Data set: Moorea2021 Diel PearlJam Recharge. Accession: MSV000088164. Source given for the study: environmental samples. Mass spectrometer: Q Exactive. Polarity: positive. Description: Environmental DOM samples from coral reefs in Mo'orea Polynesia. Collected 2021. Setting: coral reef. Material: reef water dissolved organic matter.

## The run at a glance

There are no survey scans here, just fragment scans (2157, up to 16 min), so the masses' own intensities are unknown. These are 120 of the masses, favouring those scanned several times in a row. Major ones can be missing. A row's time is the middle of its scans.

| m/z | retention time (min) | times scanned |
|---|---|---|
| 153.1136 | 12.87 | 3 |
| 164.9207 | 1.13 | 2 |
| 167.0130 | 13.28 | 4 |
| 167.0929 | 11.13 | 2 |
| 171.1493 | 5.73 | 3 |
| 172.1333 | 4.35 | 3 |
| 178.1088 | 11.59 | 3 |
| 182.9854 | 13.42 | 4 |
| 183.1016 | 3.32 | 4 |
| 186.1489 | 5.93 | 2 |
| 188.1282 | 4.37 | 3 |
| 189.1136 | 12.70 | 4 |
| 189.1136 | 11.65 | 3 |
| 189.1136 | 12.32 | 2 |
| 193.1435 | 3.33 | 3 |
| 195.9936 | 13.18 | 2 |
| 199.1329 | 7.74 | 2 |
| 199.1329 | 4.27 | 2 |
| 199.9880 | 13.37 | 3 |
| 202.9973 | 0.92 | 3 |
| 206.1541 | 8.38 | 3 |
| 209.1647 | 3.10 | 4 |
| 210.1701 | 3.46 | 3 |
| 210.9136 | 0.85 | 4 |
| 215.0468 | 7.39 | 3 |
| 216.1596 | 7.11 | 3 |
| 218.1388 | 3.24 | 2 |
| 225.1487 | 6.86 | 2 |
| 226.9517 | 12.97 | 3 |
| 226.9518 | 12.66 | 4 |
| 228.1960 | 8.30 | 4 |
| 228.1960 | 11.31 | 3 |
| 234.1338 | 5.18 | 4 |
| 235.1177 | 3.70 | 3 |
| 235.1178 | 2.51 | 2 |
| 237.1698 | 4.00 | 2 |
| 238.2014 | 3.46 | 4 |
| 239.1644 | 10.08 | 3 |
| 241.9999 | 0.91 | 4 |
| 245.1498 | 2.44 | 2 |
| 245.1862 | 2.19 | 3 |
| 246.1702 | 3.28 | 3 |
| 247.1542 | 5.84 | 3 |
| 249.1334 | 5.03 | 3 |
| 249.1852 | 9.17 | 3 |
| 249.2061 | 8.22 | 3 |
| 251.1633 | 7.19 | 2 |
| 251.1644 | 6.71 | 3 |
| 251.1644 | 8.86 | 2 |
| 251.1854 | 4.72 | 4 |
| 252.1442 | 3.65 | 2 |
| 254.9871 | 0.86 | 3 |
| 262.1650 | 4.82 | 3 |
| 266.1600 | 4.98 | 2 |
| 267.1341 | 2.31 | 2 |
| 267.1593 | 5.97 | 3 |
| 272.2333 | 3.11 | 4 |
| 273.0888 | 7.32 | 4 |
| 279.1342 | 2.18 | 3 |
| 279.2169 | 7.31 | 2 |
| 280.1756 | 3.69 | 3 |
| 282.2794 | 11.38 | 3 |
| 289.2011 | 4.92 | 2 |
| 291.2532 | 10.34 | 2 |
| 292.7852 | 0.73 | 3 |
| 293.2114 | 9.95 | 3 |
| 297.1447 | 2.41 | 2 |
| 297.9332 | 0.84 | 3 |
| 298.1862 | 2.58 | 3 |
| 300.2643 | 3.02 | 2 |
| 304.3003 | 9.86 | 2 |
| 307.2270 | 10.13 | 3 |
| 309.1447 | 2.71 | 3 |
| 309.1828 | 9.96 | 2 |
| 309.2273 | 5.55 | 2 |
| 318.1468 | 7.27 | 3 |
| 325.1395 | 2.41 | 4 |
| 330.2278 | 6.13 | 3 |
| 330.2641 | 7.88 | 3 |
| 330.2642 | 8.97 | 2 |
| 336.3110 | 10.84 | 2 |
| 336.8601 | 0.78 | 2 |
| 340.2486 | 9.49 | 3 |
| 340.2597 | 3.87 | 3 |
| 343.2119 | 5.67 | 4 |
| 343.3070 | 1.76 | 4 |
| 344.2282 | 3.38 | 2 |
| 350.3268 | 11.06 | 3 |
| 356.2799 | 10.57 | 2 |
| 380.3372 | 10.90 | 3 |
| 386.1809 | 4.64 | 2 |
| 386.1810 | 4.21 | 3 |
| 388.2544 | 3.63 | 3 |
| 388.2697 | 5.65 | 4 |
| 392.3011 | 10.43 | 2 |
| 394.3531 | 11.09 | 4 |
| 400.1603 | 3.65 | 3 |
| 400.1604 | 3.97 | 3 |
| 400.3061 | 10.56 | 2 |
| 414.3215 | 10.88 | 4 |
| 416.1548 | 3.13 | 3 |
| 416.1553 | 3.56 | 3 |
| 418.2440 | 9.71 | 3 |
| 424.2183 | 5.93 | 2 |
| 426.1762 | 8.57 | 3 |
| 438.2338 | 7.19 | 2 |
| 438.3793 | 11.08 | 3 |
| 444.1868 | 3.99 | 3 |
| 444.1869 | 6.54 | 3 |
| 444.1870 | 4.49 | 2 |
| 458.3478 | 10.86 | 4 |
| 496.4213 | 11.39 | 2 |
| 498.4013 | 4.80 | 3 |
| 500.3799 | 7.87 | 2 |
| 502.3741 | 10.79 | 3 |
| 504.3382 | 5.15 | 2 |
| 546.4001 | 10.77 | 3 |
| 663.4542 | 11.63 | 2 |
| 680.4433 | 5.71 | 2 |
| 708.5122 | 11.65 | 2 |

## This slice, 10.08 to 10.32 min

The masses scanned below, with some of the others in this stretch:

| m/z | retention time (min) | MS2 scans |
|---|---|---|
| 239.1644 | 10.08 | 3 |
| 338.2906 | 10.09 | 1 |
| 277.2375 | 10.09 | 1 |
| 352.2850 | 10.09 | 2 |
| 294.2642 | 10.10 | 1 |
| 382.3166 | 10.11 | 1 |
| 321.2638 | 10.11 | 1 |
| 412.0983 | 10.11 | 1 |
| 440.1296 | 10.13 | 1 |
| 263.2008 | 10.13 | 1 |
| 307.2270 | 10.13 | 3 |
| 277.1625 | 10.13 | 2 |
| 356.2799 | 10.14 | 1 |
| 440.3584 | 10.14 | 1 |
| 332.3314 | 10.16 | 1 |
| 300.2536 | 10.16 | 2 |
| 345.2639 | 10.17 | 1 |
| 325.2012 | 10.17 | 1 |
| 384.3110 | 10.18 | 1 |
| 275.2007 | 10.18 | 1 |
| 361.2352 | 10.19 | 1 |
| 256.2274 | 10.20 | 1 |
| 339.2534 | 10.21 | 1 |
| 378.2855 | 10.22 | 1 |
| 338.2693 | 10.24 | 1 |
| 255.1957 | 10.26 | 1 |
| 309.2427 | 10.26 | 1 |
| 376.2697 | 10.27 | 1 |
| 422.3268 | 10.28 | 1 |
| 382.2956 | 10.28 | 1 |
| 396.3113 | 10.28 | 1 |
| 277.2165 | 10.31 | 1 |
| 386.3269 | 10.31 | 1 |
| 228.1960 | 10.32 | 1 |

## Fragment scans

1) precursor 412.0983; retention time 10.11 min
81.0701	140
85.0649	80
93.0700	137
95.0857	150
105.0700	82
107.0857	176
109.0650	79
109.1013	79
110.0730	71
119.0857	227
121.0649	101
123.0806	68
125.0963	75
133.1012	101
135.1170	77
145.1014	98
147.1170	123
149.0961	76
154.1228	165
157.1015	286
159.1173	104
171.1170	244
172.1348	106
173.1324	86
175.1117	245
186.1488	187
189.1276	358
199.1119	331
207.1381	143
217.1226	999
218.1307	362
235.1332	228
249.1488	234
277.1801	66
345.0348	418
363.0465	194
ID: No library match. No confident formula. Fragments with one fitting formula: 173.1324 C13H17+, 171.1170 C13H15+, 159.1173 C12H15+, 157.1015 C12H13+, 154.1228 C9H16NO+, 149.0961 C10H13O+, 147.1170 C11H15+, 145.1014 C11H13+, 135.1170 C10H15+, 133.1012 C10H13+, 125.0963 C8H13O+, 123.0806 C8H11O+, 121.0649 C8H9O+, 119.0857 C9H11+, 109.1013 C8H13+, 109.0650 C7H9O+, 107.0857 C8H11+, 105.0700 C8H9+, 95.0857 C7H11+, 93.0700 C7H9+, 85.0649 C5H9O+, 81.0701 C6H9+.

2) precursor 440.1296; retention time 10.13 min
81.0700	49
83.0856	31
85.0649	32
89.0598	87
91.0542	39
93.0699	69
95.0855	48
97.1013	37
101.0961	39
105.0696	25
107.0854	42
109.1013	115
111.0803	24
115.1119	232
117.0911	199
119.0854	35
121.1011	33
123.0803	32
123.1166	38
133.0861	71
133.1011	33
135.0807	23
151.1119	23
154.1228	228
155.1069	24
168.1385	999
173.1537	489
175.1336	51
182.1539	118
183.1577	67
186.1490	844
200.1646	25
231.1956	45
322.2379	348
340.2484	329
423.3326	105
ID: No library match. Candidate ion formulas, none certain: C14H28NNaO11P+ 0.22. Fragments with one fitting formula: 173.1537 C10H21O2+, 168.1385 C10H18NO+, 154.1228 C9H16NO+, 133.0861 C6H13O3+, 117.0911 C6H13O2+, 115.1119 C7H15O+, 109.1013 C8H13+, 93.0699 C7H9+, 89.0598 C4H9O2+.

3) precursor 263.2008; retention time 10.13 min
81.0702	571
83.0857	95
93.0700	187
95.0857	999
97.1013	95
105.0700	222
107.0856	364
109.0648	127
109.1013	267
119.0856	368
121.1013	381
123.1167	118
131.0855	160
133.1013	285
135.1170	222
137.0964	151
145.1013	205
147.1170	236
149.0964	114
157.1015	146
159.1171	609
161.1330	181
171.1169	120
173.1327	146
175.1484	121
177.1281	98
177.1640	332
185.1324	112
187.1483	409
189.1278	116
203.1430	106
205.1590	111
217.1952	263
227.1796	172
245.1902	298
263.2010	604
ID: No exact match. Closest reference: 5-hydroxyculmorin, CC1(C)C(O)CCC2(C)C3C(O)CC2(C)C(O)C31 ([M+H-H2O]+ 237.1849), shifted by +26.0157 (+C2H2). Ion formula C17H27O2+. Likely change: C2H2 more (two carbons and a double bond). The link is tentative.
Peak assignments: m/z 81.0702 C6H9+ | m/z 83.0857 C6H11+ | m/z 93.0700 C7H9+ | m/z 95.0857 C7H11+ | m/z 97.1013 C7H13+ | m/z 105.0700 C8H9+ | m/z 107.0856 C8H11+ | m/z 109.0648 C7H9O+ | m/z 109.1013 C8H13+ | m/z 119.0856 C9H11+ | m/z 121.1013 C9H13+ | m/z 123.1167 C9H15+ | m/z 131.0855 C10H11+ | m/z 133.1013 C10H13+ | m/z 135.1170 C10H15+ | m/z 137.0964 C9H13O+ | m/z 145.1013 C11H13+ | m/z 147.1170 C11H15+ | m/z 149.0964 C10H13O+ | m/z 159.1171 C12H15+ | m/z 161.1330 C12H17+ | m/z 173.1327 C13H17+ | m/z 175.1484 C13H19+ | m/z 177.1640 C13H21+ | m/z 185.1324 C14H17+ | m/z 187.1483 C14H19+ | m/z 189.1278 C13H17O+ | m/z 217.1952 C16H25+ | m/z 227.1796 C17H23+ | m/z 245.1902 C17H25O+ | m/z 263.2010 C17H27O2+ precursor

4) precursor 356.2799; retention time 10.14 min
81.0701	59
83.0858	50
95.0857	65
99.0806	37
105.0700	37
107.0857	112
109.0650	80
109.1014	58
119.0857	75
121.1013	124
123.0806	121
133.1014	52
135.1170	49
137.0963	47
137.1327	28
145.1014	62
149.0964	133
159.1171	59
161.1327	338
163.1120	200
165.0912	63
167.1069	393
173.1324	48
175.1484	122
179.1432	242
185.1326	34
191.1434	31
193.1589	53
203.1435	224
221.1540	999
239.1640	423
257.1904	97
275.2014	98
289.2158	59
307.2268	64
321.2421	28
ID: Likely formula C20H34O4 ([M+NH4]+, ion C20H38NO4+).
Peak assignments: m/z 81.0701 C6H9+ | m/z 83.0858 C6H11+ | m/z 95.0857 C7H11+ | m/z 107.0857 C8H11+ | m/z 109.0650 C7H9O+ | m/z 109.1014 C8H13+ | m/z 119.0857 C9H11+ | m/z 121.1013 C9H13+ | m/z 123.0806 C8H11O+ | m/z 133.1014 C10H13+ | m/z 135.1170 C10H15+ | m/z 137.0963 C9H13O+ | m/z 145.1014 C11H13+ | m/z 149.0964 C10H13O+ | m/z 159.1171 C12H15+ | m/z 161.1327 C12H17+ | m/z 163.1120 C11H15O+ | m/z 165.0912 C10H13O2+ | m/z 167.1069 C10H15O2+ | m/z 173.1324 C13H17+ | m/z 175.1484 C13H19+ | m/z 179.1432 C12H19O+ | m/z 193.1589 C13H21O+ | m/z 239.1640 C14H23O3+ | m/z 257.1904 C18H25O+ | m/z 275.2014 C18H27O2+ | m/z 289.2158 C19H29O2+ | m/z 307.2268 C19H31O3+

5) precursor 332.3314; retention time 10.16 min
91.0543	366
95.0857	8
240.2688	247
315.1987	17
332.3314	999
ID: The ion is C23H42N+.
Peak assignments: m/z 91.0543 C7H7+ | m/z 240.2688 C16H34N+ | m/z 332.3314 C23H42N+ precursor

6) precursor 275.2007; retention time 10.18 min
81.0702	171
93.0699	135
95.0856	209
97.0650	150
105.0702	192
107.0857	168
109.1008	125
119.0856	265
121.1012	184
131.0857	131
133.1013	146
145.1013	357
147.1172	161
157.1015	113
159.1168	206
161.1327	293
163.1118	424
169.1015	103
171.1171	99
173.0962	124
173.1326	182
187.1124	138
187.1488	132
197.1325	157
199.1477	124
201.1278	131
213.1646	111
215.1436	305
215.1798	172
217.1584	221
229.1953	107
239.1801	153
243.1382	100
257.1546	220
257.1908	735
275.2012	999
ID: The ion is C18H27O2+.
Peak assignments: m/z 81.0702 C6H9+ | m/z 93.0699 C7H9+ | m/z 95.0856 C7H11+ | m/z 97.0650 C6H9O+ | m/z 105.0702 C8H9+ | m/z 107.0857 C8H11+ | m/z 109.1008 C8H13+ | m/z 119.0856 C9H11+ | m/z 121.1012 C9H13+ | m/z 131.0857 C10H11+ | m/z 133.1013 C10H13+ | m/z 145.1013 C11H13+ | m/z 147.1172 C11H15+ | m/z 157.1015 C12H13+ | m/z 159.1168 C12H15+ | m/z 161.1327 C12H17+ | m/z 163.1118 C11H15O+ | m/z 171.1171 C13H15+ | m/z 173.0962 C12H13O+ | m/z 173.1326 C13H17+ | m/z 187.1124 C13H15O+ | m/z 187.1488 C14H19+ | m/z 197.1325 C15H17+ | m/z 199.1477 C15H19+ | m/z 201.1278 C14H17O+ | m/z 213.1646 C16H21+ | m/z 215.1436 C15H19O+ | m/z 215.1798 C16H23+ | m/z 217.1584 C15H21O+ | m/z 229.1953 C17H25+ | m/z 239.1801 C18H23+ | m/z 257.1908 C18H25O+ | m/z 275.2012 C18H27O2+ precursor

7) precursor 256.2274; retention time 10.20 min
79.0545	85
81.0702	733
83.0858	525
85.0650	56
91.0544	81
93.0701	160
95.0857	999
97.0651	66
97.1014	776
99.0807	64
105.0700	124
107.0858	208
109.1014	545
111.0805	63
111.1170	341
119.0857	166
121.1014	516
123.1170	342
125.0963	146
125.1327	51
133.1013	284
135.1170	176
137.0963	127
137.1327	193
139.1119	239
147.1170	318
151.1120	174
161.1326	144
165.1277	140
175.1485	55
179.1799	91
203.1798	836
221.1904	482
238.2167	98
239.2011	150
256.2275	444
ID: The ion is C15H30NO2+.
Peak assignments: m/z 79.0545 C6H7+ | m/z 81.0702 C6H9+ | m/z 83.0858 C6H11+ | m/z 85.0650 C5H9O+ | m/z 91.0544 C7H7+ | m/z 93.0701 C7H9+ | m/z 95.0857 C7H11+ | m/z 97.0651 C6H9O+ | m/z 97.1014 C7H13+ | m/z 99.0807 C6H11O+ | m/z 105.0700 C8H9+ | m/z 107.0858 C8H11+ | m/z 109.1014 C8H13+ | m/z 111.0805 C7H11O+ | m/z 111.1170 C8H15+ | m/z 119.0857 C9H11+ | m/z 121.1014 C9H13+ | m/z 123.1170 C9H15+ | m/z 125.0963 C8H13O+ | m/z 125.1327 C9H17+ | m/z 133.1013 C10H13+ | m/z 135.1170 C10H15+ | m/z 137.0963 C9H13O+ | m/z 137.1327 C10H17+ | m/z 139.1119 C9H15O+ | m/z 161.1326 C12H17+ | m/z 175.1485 C13H19+ | m/z 179.1799 C13H23+ | m/z 203.1798 C15H23+ | m/z 221.1904 C15H25O+ | m/z 238.2167 C15H28NO+ | m/z 239.2011 C15H27O2+ | m/z 256.2275 C15H30NO2+ precursor

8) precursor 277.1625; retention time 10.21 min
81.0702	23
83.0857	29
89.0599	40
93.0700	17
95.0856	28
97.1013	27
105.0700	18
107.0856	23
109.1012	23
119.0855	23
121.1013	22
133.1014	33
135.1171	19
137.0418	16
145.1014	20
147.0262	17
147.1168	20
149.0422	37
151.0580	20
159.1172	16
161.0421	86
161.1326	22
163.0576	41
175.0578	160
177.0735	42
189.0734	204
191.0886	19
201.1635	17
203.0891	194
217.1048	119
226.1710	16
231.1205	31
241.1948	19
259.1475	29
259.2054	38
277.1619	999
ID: The ion is C17H25OS+.
Peak assignments: m/z 81.0702 C6H9+ | m/z 83.0857 C6H11+ | m/z 93.0700 C7H9+ | m/z 95.0856 C7H11+ | m/z 97.1013 C7H13+ | m/z 105.0700 C8H9+ | m/z 107.0856 C8H11+ | m/z 109.1012 C8H13+ | m/z 119.0855 C9H11+ | m/z 121.1013 C9H13+ | m/z 133.1014 C10H13+ | m/z 135.1171 C10H15+ | m/z 137.0418 C8H9S+ | m/z 145.1014 C11H13+ | m/z 147.0262 C9H7S+ | m/z 147.1168 C11H15+ | m/z 149.0422 C9H9S+ | m/z 151.0580 C9H11S+ | m/z 159.1172 C12H15+ | m/z 161.0421 C10H9S+ | m/z 161.1326 C12H17+ | m/z 163.0576 C10H11S+ | m/z 175.0578 C11H11S+ | m/z 177.0735 C11H13S+ | m/z 189.0734 C12H13S+ | m/z 191.0886 C12H15S+ | m/z 201.1635 C15H21+ | m/z 203.0891 C13H15S+ | m/z 217.1048 C14H17S+ | m/z 231.1205 C15H19S+ | m/z 277.1619 C17H25OS+ precursor

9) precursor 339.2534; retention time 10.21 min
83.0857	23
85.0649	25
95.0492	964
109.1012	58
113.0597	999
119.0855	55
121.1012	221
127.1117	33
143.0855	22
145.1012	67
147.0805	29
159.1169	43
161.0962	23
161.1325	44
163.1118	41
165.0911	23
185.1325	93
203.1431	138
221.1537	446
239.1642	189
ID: Elutes with scan 4, and the two masses fit one molecule, C20H34O4, as [M+NH4]+ there and [M+H]+ here. That would make the ion C20H35O4+.
Peak assignments: m/z 95.0492 C6H7O+ | m/z 109.1012 C8H13+ | m/z 113.0597 C6H9O2+ | m/z 119.0855 C9H11+ | m/z 121.1012 C9H13+ | m/z 145.1012 C11H13+ | m/z 159.1169 C12H15+ | m/z 161.1325 C12H17+ | m/z 163.1118 C11H15O+ | m/z 185.1325 C14H17+ | m/z 221.1537 C14H21O2+ | m/z 239.1642 C14H23O3+

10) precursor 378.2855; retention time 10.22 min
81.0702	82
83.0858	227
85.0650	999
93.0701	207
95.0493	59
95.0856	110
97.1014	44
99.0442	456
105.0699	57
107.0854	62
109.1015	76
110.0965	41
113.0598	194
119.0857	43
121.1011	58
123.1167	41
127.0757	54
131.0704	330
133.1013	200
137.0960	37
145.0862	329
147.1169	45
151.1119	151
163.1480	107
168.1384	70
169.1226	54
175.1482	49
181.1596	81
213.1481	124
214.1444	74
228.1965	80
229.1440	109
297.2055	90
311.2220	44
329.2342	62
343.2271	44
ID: Likely formula C19H36O6 ([M+NH4]+, ion C19H40NO6+).
Peak assignments: m/z 81.0702 C6H9+ | m/z 83.0858 C6H11+ | m/z 85.0650 C5H9O+ | m/z 93.0701 C7H9+ | m/z 95.0493 C6H7O+ | m/z 95.0856 C7H11+ | m/z 97.1014 C7H13+ | m/z 99.0442 C5H7O2+ | m/z 105.0699 C8H9+ | m/z 107.0854 C8H11+ | m/z 109.1015 C8H13+ | m/z 113.0598 C6H9O2+ | m/z 119.0857 C9H11+ | m/z 121.1011 C9H13+ | m/z 123.1167 C9H15+ | m/z 127.0757 C7H11O2+ | m/z 131.0704 C6H11O3+ | m/z 133.1013 C10H13+ | m/z 145.0862 C7H13O3+ | m/z 147.1169 C11H15+ | m/z 151.1119 C10H15O+ | m/z 163.1480 C12H19+ | m/z 168.1384 C10H18NO+ | m/z 169.1226 C10H17O2+ | m/z 175.1482 C13H19+ | m/z 181.1596 C12H21O+ | m/z 228.1965 C13H26NO2+ | m/z 297.2055 C17H29O4+ | m/z 311.2220 C18H31O4+

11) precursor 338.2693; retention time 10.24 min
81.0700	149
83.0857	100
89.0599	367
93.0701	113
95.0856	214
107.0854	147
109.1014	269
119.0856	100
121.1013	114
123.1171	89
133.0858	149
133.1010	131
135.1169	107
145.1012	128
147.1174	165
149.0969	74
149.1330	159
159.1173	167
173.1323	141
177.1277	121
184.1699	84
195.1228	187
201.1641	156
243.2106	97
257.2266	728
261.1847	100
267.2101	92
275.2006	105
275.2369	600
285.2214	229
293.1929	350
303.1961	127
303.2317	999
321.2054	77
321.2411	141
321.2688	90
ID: Likely formula C20H32O3 ([M+NH4]+, ion C20H36NO3+).
Peak assignments: m/z 81.0700 C6H9+ | m/z 83.0857 C6H11+ | m/z 93.0701 C7H9+ | m/z 95.0856 C7H11+ | m/z 107.0854 C8H11+ | m/z 109.1014 C8H13+ | m/z 119.0856 C9H11+ | m/z 121.1013 C9H13+ | m/z 123.1171 C9H15+ | m/z 133.1010 C10H13+ | m/z 135.1169 C10H15+ | m/z 145.1012 C11H13+ | m/z 147.1174 C11H15+ | m/z 149.0969 C10H13O+ | m/z 149.1330 C11H17+ | m/z 159.1173 C12H15+ | m/z 173.1323 C13H17+ | m/z 177.1277 C12H17O+ | m/z 184.1699 C11H22NO+ | m/z 243.2106 C18H27+ | m/z 257.2266 C19H29+ | m/z 261.1847 C17H25O2+ | m/z 275.2006 C18H27O2+ | m/z 275.2369 C19H31O+ | m/z 285.2214 C20H29O+ | m/z 303.2317 C20H31O2+

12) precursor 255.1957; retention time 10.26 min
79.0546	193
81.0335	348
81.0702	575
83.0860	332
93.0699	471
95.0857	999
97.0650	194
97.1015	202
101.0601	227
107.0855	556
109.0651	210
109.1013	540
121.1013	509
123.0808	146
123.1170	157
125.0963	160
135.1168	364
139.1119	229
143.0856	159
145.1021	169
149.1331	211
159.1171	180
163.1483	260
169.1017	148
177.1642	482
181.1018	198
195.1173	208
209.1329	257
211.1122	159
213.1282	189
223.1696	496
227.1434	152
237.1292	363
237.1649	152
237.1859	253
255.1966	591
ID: The ion is C15H27O3+.
Peak assignments: m/z 79.0546 C6H7+ | m/z 81.0335 C5H5O+ | m/z 81.0702 C6H9+ | m/z 83.0860 C6H11+ | m/z 93.0699 C7H9+ | m/z 95.0857 C7H11+ | m/z 97.0650 C6H9O+ | m/z 97.1015 C7H13+ | m/z 101.0601 C5H9O2+ | m/z 107.0855 C8H11+ | m/z 109.0651 C7H9O+ | m/z 109.1013 C8H13+ | m/z 121.1013 C9H13+ | m/z 123.0808 C8H11O+ | m/z 123.1170 C9H15+ | m/z 125.0963 C8H13O+ | m/z 135.1168 C10H15+ | m/z 139.1119 C9H15O+ | m/z 149.1331 C11H17+ | m/z 159.1171 C12H15+ | m/z 163.1483 C12H19+ | m/z 177.1642 C13H21+ | m/z 223.1696 C14H23O2+ | m/z 237.1859 C15H25O2+ | m/z 255.1966 C15H27O3+ precursor

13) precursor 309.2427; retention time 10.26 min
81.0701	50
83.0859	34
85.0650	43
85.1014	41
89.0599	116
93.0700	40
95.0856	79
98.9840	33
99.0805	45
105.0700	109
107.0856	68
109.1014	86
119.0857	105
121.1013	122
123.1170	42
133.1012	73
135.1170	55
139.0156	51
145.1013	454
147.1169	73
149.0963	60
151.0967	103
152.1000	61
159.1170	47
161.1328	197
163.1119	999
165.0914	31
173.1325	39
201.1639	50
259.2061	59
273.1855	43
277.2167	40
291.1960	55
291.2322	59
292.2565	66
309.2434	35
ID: The ion is C19H33O3+.
Peak assignments: m/z 81.0701 C6H9+ | m/z 85.0650 C5H9O+ | m/z 85.1014 C6H13+ | m/z 95.0856 C7H11+ | m/z 99.0805 C6H11O+ | m/z 105.0700 C8H9+ | m/z 107.0856 C8H11+ | m/z 109.1014 C8H13+ | m/z 119.0857 C9H11+ | m/z 121.1013 C9H13+ | m/z 123.1170 C9H15+ | m/z 133.1012 C10H13+ | m/z 135.1170 C10H15+ | m/z 145.1013 C11H13+ | m/z 147.1169 C11H15+ | m/z 149.0963 C10H13O+ | m/z 159.1170 C12H15+ | m/z 161.1328 C12H17+ | m/z 163.1119 C11H15O+ | m/z 259.2061 C18H27O+ | m/z 277.2167 C18H29O2+ | m/z 291.2322 C19H31O2+ | m/z 309.2434 C19H33O3+ precursor

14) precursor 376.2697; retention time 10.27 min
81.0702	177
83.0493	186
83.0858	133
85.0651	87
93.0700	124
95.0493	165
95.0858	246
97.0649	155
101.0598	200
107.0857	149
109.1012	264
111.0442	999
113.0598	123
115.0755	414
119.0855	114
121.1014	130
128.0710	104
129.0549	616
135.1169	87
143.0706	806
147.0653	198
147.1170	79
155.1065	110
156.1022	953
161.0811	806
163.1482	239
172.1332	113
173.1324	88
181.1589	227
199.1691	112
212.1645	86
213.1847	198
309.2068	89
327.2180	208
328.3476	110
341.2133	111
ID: The ion is C19H38NO6+.
Peak assignments: m/z 81.0702 C6H9+ | m/z 83.0493 C5H7O+ | m/z 83.0858 C6H11+ | m/z 85.0651 C5H9O+ | m/z 93.0700 C7H9+ | m/z 95.0493 C6H7O+ | m/z 95.0858 C7H11+ | m/z 97.0649 C6H9O+ | m/z 101.0598 C5H9O2+ | m/z 107.0857 C8H11+ | m/z 109.1012 C8H13+ | m/z 111.0442 C6H7O2+ | m/z 113.0598 C6H9O2+ | m/z 115.0755 C6H11O2+ | m/z 119.0855 C9H11+ | m/z 121.1014 C9H13+ | m/z 129.0549 C6H9O3+ | m/z 135.1169 C10H15+ | m/z 143.0706 C7H11O3+ | m/z 147.0653 C6H11O4+ | m/z 147.1170 C11H15+ | m/z 155.1065 C9H15O2+ | m/z 156.1022 C8H14NO2+ | m/z 161.0811 C7H13O4+ | m/z 163.1482 C12H19+ | m/z 172.1332 C9H18NO2+ | m/z 173.1324 C13H17+ | m/z 181.1589 C12H21O+ | m/z 199.1691 C12H23O2+ | m/z 212.1645 C12H22NO2+ | m/z 213.1847 C13H25O2+ | m/z 309.2068 C18H29O4+ | m/z 327.2180 C18H31O5+

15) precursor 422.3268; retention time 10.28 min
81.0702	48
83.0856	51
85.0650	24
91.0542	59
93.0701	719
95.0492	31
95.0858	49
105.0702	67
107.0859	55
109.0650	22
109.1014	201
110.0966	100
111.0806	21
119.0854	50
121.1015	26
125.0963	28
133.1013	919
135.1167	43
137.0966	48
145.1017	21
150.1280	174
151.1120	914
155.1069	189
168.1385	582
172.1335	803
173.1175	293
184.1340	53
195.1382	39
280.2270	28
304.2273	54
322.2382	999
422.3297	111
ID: Ion formula probably C25H44NO4+.
Peak assignments: m/z 81.0702 C6H9+ | m/z 83.0856 C6H11+ | m/z 91.0542 C7H7+ | m/z 93.0701 C7H9+ | m/z 95.0858 C7H11+ | m/z 105.0702 C8H9+ | m/z 107.0859 C8H11+ | m/z 109.1014 C8H13+ | m/z 110.0966 C7H12N+ | m/z 119.0854 C9H11+ | m/z 133.1013 C10H13+ | m/z 135.1167 C10H15+ | m/z 137.0966 C9H13O+ | m/z 150.1280 C10H16N+ | m/z 151.1120 C10H15O+ | m/z 155.1069 C9H15O2+ | m/z 168.1385 C10H18NO+ | m/z 172.1335 C9H18NO2+ | m/z 173.1175 C9H17O3+ | m/z 184.1340 C10H18NO2+ | m/z 304.2273 C19H30NO2+ | m/z 322.2382 C19H32NO3+ | m/z 422.3297 C25H44NO4+ precursor

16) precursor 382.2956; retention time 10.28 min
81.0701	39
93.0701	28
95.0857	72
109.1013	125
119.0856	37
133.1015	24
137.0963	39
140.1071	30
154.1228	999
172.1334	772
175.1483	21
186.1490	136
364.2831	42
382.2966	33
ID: The ion is C22H40NO4+.
Peak assignments: m/z 95.0857 C7H11+ | m/z 109.1013 C8H13+ | m/z 154.1228 C9H16NO+ | m/z 172.1334 C9H18NO2+ | m/z 186.1490 C10H20NO2+ | m/z 382.2966 C22H40NO4+ precursor

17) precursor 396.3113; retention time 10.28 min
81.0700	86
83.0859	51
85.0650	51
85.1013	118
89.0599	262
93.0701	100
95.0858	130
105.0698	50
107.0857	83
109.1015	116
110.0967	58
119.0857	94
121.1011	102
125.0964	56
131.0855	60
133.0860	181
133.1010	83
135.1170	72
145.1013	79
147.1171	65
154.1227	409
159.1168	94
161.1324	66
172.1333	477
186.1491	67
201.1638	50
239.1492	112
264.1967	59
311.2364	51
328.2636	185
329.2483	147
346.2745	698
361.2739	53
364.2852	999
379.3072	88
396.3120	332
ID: The ion is C23H42NO4+.
Peak assignments: m/z 81.0700 C6H9+ | m/z 83.0859 C6H11+ | m/z 85.0650 C5H9O+ | m/z 85.1013 C6H13+ | m/z 93.0701 C7H9+ | m/z 95.0858 C7H11+ | m/z 105.0698 C8H9+ | m/z 107.0857 C8H11+ | m/z 109.1015 C8H13+ | m/z 110.0967 C7H12N+ | m/z 119.0857 C9H11+ | m/z 121.1011 C9H13+ | m/z 125.0964 C8H13O+ | m/z 131.0855 C10H11+ | m/z 133.1010 C10H13+ | m/z 135.1170 C10H15+ | m/z 145.1013 C11H13+ | m/z 147.1171 C11H15+ | m/z 154.1227 C9H16NO+ | m/z 159.1168 C12H15+ | m/z 161.1324 C12H17+ | m/z 172.1333 C9H18NO2+ | m/z 186.1491 C10H20NO2+ | m/z 201.1638 C15H21+ | m/z 264.1967 C16H26NO2+ | m/z 311.2364 C22H31O+ | m/z 328.2636 C22H34NO+ | m/z 329.2483 C22H33O2+ | m/z 346.2745 C22H36NO2+ | m/z 361.2739 C23H37O3+ | m/z 364.2852 C22H38NO3+ | m/z 396.3120 C23H42NO4+ precursor

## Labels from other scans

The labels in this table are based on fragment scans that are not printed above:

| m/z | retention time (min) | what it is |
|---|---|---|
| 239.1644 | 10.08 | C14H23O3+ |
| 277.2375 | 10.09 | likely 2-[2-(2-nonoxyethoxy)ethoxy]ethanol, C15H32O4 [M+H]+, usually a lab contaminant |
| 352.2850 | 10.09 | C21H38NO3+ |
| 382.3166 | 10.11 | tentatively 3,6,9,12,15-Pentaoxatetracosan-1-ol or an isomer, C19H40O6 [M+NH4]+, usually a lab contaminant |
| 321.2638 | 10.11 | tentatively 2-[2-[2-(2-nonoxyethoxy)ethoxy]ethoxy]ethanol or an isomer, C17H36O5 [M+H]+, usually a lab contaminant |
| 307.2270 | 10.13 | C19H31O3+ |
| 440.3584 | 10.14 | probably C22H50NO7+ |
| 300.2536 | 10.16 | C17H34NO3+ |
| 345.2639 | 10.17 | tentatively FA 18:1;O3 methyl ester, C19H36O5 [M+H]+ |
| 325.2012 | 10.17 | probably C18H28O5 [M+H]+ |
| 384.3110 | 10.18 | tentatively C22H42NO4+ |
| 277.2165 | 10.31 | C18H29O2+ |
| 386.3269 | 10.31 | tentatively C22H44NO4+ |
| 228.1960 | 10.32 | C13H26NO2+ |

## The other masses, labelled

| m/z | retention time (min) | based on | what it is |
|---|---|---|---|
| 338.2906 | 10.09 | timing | probably [M+NH4]+ of the molecule that gives 321.2638 (C17H36O5), usually a lab contaminant |
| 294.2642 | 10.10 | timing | probably [M+NH4]+ of the molecule that gives 277.2375 (likely 2-[2-(2-nonoxyethoxy)ethoxy]ethanol), usually a lab contaminant |
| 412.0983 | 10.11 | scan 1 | no label |
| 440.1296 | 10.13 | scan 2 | no label |
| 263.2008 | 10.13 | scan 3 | C17H27O2+ |
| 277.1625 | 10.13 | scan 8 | C17H25OS+ |
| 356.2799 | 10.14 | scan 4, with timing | probably [M+NH4]+ of the molecule that gives 339.2534 (C20H34O4) |
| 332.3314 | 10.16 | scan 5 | C23H42N+ |
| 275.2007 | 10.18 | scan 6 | C18H27O2+ |
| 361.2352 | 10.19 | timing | probably [M+Na]+ of the molecule that gives 339.2534 (C20H34O4) |
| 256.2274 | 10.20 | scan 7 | C15H30NO2+ |
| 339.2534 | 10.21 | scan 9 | probably C20H34O4 [M+H]+ |
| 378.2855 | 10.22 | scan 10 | probably C19H36O6 [M+NH4]+ |
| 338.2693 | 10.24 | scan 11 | probably C20H32O3 [M+NH4]+ |
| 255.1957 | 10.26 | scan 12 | C15H27O3+ |
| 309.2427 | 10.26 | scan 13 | C19H33O3+ |
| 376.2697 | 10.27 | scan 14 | C19H38NO6+ |
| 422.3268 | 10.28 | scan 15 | tentatively C25H44NO4+ |
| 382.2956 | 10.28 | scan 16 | C22H40NO4+ |
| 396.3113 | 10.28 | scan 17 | C23H42NO4+ |

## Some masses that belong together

- At 10.09 min, 2 masses probably come from one molecule, likely 2-[2-(2-nonoxyethoxy)ethoxy]ethanol (C15H32O4), usually a lab contaminant: 277.2375 [M+H]+ and 294.2642 [M+NH4]+.
- At 10.11 min, 2 masses probably come from one molecule, tentatively 2-[2-[2-(2-nonoxyethoxy)ethoxy]ethoxy]ethanol or an isomer (C17H36O5), usually a lab contaminant: 321.2638 [M+H]+ and 338.2906 [M+NH4]+.
- At 10.21 min, 3 masses probably come from one molecule, C20H34O4: 339.2534 [M+H]+, 361.2352 [M+Na]+ and 356.2799 [M+NH4]+.